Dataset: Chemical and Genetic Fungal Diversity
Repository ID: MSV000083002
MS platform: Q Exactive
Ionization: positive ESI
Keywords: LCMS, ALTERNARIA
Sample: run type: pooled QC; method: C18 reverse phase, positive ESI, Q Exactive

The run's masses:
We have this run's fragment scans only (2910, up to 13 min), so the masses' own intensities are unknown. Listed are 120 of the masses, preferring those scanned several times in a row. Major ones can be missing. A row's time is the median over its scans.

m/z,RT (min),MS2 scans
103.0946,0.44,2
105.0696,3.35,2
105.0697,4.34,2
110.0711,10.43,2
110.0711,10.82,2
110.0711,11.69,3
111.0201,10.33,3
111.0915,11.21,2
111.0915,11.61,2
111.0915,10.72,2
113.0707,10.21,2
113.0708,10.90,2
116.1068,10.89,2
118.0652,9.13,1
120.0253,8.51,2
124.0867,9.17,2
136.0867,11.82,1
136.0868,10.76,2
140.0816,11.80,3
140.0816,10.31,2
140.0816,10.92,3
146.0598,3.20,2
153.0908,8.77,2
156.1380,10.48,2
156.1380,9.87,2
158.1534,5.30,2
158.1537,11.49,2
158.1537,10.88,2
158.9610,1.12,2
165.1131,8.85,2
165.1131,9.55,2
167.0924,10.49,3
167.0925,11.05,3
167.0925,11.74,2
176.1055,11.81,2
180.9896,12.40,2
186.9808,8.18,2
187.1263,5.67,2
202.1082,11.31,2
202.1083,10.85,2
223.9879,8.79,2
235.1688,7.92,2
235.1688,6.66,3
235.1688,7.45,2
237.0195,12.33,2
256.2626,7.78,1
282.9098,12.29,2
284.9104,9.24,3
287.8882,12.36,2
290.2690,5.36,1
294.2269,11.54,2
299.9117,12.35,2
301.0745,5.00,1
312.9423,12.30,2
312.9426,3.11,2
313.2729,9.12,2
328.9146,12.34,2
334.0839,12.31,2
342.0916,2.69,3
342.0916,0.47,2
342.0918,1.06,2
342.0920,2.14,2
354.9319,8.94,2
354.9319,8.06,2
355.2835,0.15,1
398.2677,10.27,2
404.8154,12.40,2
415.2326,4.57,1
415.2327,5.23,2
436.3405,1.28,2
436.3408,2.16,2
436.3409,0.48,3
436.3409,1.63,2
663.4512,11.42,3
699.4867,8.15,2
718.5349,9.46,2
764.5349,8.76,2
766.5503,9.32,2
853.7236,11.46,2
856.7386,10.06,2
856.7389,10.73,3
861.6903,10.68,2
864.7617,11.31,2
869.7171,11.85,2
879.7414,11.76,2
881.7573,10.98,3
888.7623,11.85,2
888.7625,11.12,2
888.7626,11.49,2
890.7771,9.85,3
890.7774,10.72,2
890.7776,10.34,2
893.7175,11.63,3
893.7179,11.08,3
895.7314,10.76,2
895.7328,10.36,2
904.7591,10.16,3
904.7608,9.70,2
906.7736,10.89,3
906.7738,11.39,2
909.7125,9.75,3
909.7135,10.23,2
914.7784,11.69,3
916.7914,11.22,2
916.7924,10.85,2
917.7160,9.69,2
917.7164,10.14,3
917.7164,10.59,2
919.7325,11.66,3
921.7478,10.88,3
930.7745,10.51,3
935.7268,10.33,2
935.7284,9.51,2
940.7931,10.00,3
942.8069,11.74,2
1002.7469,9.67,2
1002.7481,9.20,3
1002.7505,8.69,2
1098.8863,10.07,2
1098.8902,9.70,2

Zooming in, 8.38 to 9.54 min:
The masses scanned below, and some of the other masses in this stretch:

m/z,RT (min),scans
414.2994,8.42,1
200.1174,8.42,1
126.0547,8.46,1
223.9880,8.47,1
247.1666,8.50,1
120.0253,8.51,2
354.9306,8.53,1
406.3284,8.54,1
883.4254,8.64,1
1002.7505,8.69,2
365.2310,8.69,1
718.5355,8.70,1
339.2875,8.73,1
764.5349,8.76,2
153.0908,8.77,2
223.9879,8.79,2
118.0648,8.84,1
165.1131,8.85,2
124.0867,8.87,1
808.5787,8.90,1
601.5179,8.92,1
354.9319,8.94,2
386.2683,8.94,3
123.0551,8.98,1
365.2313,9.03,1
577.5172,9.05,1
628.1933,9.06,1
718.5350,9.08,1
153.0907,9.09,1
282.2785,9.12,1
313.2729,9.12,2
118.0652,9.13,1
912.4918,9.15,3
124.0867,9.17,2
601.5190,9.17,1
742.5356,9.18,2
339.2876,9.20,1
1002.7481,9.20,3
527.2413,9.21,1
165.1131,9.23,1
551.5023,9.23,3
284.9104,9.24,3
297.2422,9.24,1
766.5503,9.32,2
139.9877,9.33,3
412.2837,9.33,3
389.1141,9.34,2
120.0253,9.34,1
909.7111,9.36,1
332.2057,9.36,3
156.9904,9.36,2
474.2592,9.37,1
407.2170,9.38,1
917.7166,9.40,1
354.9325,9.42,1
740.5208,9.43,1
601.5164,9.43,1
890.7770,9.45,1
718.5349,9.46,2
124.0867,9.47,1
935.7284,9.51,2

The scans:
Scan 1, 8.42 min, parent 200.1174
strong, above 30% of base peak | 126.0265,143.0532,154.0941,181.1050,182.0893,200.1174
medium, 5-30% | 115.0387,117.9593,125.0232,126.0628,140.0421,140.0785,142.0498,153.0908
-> Low-mass fragments fit 142.0498 C6H8NO3+. No confident formula. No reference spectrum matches.

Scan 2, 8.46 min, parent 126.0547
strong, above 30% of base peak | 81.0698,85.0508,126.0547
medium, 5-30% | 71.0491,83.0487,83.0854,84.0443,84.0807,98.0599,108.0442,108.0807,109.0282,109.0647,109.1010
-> Ion C6H8NO2+, likely [M+H]+ of C6H7NO2; structure open.

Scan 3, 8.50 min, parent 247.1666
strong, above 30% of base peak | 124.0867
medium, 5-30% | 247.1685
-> The ion at 124.0867 would be the monomer if this is a proton-bound dimer. Low-mass fragments fit 124.0867 C6H10N3+. Candidate ion formulas, none certain: C12H19N6+, score 0.34. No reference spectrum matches.

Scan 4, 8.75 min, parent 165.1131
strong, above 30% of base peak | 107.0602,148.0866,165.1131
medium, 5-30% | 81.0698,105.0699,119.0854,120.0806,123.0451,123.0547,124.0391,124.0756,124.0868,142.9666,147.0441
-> Ion C8H13N4+, likely [M+H]+ of C8H12N4; structure open.
Peaks:
- 165.1131 precursor
- 148.0866 C8H10N3+ (NH3 lost)
- 124.0868 C6H10N3+ (C2H3N lost)
- 107.0602 C6H7N2+ (C2H6N2 lost)
- 81.0698 C6H9+ (C2H4N4 lost)

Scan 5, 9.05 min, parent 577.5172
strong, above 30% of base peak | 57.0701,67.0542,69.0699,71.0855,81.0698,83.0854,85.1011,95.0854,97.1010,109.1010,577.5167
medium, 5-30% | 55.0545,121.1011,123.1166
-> The ion is C37H69O4+. Likely class: Glycerolipids.
Peaks:
- 577.5167 precursor
- 123.1166 C9H15+
- 121.1011 C9H13+
- 109.1010 C8H13+
- 97.1010 C7H13+
- 95.0854 C7H11+
- 85.1011 C6H13+
- 83.0854 C6H11+
- 81.0698 C6H9+
- 71.0855 C5H11+
- 69.0699 C5H9+
- 67.0542 C5H7+
- 57.0701 C4H9+
- 55.0545 C4H7+

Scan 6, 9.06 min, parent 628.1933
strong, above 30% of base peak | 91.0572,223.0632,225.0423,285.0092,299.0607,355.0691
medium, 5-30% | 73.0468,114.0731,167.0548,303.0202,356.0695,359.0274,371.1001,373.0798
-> Reads as siloxane background ion.

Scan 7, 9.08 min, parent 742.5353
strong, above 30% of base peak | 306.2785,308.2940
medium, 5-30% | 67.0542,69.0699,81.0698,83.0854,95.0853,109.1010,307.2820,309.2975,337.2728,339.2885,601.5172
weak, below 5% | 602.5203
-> Tentatively LNAPE 18:1/N-18:2, CCCCCC=CCC=CCCCCCCCC(=O)NCCOP(=O)(O)OCC(O)COC(=O)CCCCCCCC=CCCCCCCCC or a related isomer (C41H76NO8P, [M+H]+). Likely class: Glycerophospholipids.
Peaks:
- 601.5172 C39H69O4+
- 339.2885 C21H39O3+
- 337.2728 C21H37O3+
- 308.2940 C20H38NO+
- 306.2785 C20H36NO+
- 109.1010 C8H13+
- 95.0853 C7H11+
- 83.0854 C6H11+
- 81.0698 C6H9+
- 69.0699 C5H9+
- 67.0542 C5H7+

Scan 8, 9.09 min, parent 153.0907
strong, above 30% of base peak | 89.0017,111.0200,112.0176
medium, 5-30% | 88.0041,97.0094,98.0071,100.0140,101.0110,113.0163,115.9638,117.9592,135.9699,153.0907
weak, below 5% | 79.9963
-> The ion is C9H13O2+. A better scan would help confirm this. Much of the strong signal is not assigned to this ion.

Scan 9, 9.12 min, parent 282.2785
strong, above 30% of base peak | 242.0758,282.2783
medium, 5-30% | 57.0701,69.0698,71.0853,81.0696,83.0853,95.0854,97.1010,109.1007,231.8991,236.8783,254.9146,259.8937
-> The ion is C18H36NO+.

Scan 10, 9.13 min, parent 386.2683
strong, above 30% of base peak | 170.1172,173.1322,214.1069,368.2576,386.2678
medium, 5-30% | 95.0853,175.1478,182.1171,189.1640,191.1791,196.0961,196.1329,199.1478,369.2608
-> Ion C24H36NO3+, likely [M+H]+ of C24H35NO3; structure open.
Peaks:
- 386.2678 precursor
- 368.2576 C24H34NO2+ (H2O lost)
- 199.1478 C15H19+
- 196.1329 C11H18NO2+
- 196.0961 C10H14NO3+
- 191.1791 C14H23+
- 189.1640 C14H21+
- 182.1171 C10H16NO2+
- 175.1478 C13H19+
- 173.1322 C13H17+
- 170.1172 C9H16NO2+
- 95.0853 C7H11+

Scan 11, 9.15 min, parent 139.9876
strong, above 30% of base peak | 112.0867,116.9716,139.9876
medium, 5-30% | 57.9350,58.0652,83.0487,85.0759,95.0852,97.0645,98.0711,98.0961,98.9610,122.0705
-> No confident formula. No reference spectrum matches.

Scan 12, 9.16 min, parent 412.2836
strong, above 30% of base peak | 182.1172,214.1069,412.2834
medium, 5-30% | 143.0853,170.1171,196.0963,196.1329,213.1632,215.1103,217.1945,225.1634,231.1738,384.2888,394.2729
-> The ion is C26H38NO3+. Likely class: Prenol lipids.
Peaks:
- 412.2834 precursor
- 394.2729 C26H36NO2+ (H2O lost)
- 384.2888 C25H38NO2+ (CO lost)
- 231.1738 C16H23O+
- 225.1634 C17H21+
- 217.1945 C16H25+
- 213.1632 C16H21+
- 196.1329 C11H18NO2+
- 196.0963 C10H14NO3+
- 182.1172 C10H16NO2+
- 170.1171 C9H16NO2+
- 143.0853 C11H11+

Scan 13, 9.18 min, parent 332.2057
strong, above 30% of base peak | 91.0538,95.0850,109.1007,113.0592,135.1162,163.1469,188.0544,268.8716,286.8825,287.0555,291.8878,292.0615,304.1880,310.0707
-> Tentative composition C16H30NO6+. A better scan would help confirm this.
Peaks:
- 188.0544 C7H10NO5+
- 163.1469 C12H19+
- 135.1162 C10H15+
- 113.0592 C6H9O2+
- 109.1007 C8H13+
- 95.0850 C7H11+
- 91.0538 C7H7+

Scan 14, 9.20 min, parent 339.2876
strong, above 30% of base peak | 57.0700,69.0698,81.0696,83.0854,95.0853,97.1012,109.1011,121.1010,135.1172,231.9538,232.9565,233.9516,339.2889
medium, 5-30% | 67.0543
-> Tentative composition C21H39O3+.
Peaks:
- 339.2889 precursor
- 135.1172 C10H15+
- 121.1010 C9H13+
- 109.1011 C8H13+
- 97.1012 C7H13+
- 95.0853 C7H11+
- 83.0854 C6H11+
- 81.0696 C6H9+
- 69.0698 C5H9+
- 67.0543 C5H7+
- 57.0700 C4H9+

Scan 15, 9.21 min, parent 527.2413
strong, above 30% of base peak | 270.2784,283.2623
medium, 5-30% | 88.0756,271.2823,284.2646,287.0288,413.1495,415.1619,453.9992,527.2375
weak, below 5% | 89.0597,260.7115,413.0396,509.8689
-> Low-mass fragments fit 88.0756 C4H10NO+. Candidate ion formulas, none certain: C25H39N2O8S+, score 0.10. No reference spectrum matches.

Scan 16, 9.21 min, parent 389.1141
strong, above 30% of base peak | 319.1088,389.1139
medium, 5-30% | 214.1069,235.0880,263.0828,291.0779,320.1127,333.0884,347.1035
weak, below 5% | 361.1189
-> Reads as metal adduct ion.

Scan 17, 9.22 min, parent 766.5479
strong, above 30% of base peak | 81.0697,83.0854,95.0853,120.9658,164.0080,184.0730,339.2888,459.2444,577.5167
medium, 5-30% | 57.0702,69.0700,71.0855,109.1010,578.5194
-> Low-mass fragments fit 109.1010 C8H13+, 95.0853 C7H11+, 83.0854 C6H11+, 81.0697 C6H9+, 71.0855 C5H11+, 69.0700 C5H9+, 57.0702 C4H9+. No confident formula. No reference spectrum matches.

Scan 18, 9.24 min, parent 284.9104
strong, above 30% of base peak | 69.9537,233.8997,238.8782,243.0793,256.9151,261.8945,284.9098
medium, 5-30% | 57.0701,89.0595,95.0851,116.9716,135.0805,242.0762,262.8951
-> Reads as inorganic or metal-containing ion.

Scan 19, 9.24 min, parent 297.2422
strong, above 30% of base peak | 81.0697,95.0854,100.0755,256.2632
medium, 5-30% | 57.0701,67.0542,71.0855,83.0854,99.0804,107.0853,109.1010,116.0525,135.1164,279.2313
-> The ion is C18H33O3+.
Peaks:
- 279.2313 C18H31O2+ (H2O lost)
- 135.1164 C10H15+
- 109.1010 C8H13+
- 107.0853 C8H11+
- 99.0804 C6H11O+
- 95.0854 C7H11+
- 83.0854 C6H11+
- 81.0697 C6H9+
- 71.0855 C5H11+
- 67.0542 C5H7+
- 57.0701 C4H9+

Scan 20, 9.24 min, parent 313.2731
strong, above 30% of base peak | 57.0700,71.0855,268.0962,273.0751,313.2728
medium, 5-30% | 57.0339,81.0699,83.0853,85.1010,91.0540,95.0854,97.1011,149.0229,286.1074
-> The ion is C19H37O3+. Likely class: Glycerolipids.
Peaks:
- 313.2728 precursor
- 97.1011 C7H13+
- 95.0854 C7H11+
- 91.0540 C7H7+
- 85.1010 C6H13+
- 83.0853 C6H11+
- 81.0699 C6H9+
- 71.0855 C5H11+
- 57.0700 C4H9+
- 57.0339 C3H5O+

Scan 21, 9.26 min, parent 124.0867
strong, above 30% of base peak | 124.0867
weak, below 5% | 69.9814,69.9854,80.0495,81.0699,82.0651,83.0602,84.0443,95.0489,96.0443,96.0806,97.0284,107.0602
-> The ion is C6H10N3+.

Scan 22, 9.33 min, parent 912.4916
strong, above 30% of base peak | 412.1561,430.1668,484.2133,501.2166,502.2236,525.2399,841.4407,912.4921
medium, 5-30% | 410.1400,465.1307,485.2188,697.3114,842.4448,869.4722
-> No confident formula. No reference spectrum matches.

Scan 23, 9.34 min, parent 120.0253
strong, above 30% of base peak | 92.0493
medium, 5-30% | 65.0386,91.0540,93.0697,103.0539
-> No confident formula. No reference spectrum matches.

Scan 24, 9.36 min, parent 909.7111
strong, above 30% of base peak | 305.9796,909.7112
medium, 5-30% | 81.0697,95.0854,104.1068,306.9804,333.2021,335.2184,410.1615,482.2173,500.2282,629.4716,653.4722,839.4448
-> The ion is C55H98NaO8+.

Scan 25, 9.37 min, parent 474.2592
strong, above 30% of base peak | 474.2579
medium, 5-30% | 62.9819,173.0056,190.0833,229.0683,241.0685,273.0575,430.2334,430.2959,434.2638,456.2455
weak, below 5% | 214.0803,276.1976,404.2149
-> No confident formula. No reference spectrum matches.

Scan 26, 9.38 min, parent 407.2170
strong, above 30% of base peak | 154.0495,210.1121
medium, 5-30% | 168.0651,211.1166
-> Candidate ion formulas, none certain: C21H31N2O6+, score 0.71. If C21H31N2O6+: fragment formulas: 210.1121 C11H16NO3+, 168.0651 C8H10NO3+, 154.0495 C7H8NO3+. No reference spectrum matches.

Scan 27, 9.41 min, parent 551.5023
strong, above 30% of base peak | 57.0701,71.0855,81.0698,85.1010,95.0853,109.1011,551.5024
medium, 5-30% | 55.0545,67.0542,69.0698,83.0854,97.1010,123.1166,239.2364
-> Tentative composition C35H67O4+.
Peaks:
- 551.5024 precursor
- 239.2364 C16H31O+
- 123.1166 C9H15+
- 109.1011 C8H13+
- 97.1010 C7H13+
- 95.0853 C7H11+
- 85.1010 C6H13+
- 83.0854 C6H11+
- 81.0698 C6H9+
- 71.0855 C5H11+
- 69.0698 C5H9+
- 67.0542 C5H7+
- 57.0701 C4H9+
- 55.0545 C4H7+

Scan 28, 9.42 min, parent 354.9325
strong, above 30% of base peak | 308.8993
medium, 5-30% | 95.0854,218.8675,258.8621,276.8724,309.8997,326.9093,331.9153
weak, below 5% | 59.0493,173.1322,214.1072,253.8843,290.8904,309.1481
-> Reads as inorganic or metal-containing ion.

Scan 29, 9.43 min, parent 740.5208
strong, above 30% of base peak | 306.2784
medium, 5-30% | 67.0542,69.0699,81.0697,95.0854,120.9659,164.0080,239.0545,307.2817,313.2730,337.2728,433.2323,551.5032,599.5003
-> Ion C41H75NO8P+, likely [M+H]+ of C41H74NO8P; structure open. Likely class: Glycerophospholipids.
Peaks:
- 599.5003 C39H67O4+
- 551.5032 C35H67O4+
- 433.2323 C21H38O7P+
- 337.2728 C21H37O3+
- 313.2730 C19H37O3+
- 306.2784 C20H36NO+
- 95.0854 C7H11+
- 81.0697 C6H9+
- 69.0699 C5H9+
- 67.0542 C5H7+

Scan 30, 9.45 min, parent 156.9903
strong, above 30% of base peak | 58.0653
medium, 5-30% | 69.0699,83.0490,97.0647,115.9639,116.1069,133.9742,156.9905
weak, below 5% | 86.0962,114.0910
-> No confident formula. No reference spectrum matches.

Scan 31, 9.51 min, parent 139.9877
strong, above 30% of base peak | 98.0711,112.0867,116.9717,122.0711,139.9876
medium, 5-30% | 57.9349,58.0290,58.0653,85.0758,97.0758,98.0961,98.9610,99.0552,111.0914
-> No confident formula. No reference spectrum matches.

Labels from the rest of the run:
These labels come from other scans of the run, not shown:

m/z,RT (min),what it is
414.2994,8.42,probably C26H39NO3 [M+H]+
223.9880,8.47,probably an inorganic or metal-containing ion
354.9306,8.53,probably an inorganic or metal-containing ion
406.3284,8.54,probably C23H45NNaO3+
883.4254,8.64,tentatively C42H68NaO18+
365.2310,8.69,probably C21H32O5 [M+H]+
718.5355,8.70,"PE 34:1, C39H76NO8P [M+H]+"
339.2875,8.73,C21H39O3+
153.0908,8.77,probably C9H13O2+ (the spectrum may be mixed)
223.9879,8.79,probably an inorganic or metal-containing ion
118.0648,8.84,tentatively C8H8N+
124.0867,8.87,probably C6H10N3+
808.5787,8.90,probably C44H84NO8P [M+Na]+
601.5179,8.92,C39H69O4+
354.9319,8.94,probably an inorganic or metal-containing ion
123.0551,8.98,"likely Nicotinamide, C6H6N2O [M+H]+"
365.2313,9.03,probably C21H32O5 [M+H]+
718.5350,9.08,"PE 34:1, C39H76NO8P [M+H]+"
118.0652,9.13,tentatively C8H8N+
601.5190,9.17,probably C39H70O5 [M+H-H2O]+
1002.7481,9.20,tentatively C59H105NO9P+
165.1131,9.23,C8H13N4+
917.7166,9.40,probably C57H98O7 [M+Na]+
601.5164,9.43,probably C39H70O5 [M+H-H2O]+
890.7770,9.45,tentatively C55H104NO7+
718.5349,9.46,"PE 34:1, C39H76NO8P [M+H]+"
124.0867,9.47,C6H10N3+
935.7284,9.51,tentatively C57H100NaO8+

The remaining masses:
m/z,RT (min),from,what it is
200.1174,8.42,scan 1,unknown
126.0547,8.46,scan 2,probably C6H7NO2 [M+H]+
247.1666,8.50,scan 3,unknown
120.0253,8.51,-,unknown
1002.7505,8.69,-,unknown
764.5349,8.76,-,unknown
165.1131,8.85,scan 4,probably C8H12N4 [M+H]+
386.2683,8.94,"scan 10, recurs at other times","probably C24H35NO3 [M+H]+ (perhaps background, or a peak's tail)"
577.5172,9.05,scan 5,C37H69O4+
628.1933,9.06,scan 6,probably a siloxane background ion
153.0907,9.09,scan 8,probably C9H13O2+ (the spectrum may be mixed)
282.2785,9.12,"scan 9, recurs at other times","probably C18H36NO+ (perhaps background, or a peak's tail)"
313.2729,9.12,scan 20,C19H37O3+
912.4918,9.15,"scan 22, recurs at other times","unknown (perhaps background, or a peak's tail)"
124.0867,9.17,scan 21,probably C6H10N3+
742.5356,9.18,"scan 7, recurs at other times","tentatively LNAPE 18:1/N-18:2 or an isomer, C41H76NO8P [M+H]+ (perhaps background, or a peak's tail)"
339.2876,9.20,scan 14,tentatively C21H39O3+
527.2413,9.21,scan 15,unknown
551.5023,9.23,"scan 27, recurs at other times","tentatively C35H67O4+ (perhaps background, or a peak's tail)"
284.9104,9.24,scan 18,probably an inorganic or metal-containing ion
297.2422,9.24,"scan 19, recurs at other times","C18H33O3+ (perhaps background, or a peak's tail)"
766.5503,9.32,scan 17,unknown
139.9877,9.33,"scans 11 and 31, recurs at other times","unknown (perhaps background, or a peak's tail)"
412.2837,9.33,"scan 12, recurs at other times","C26H38NO3+ (perhaps background, or a peak's tail)"
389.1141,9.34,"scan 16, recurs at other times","probably a metal adduct ion (perhaps background, or a peak's tail)"
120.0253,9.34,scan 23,unknown
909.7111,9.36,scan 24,probably C55H98NaO8+
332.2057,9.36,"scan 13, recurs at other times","tentatively C16H30NO6+ (perhaps background, or a peak's tail)"
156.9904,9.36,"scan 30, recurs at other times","unknown (perhaps background, or a peak's tail)"
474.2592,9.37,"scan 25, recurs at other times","unknown (perhaps background, or a peak's tail)"
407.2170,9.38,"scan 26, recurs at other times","unknown (perhaps background, or a peak's tail)"
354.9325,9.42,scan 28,probably an inorganic or metal-containing ion
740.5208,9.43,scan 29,probably C41H74NO8P [M+H]+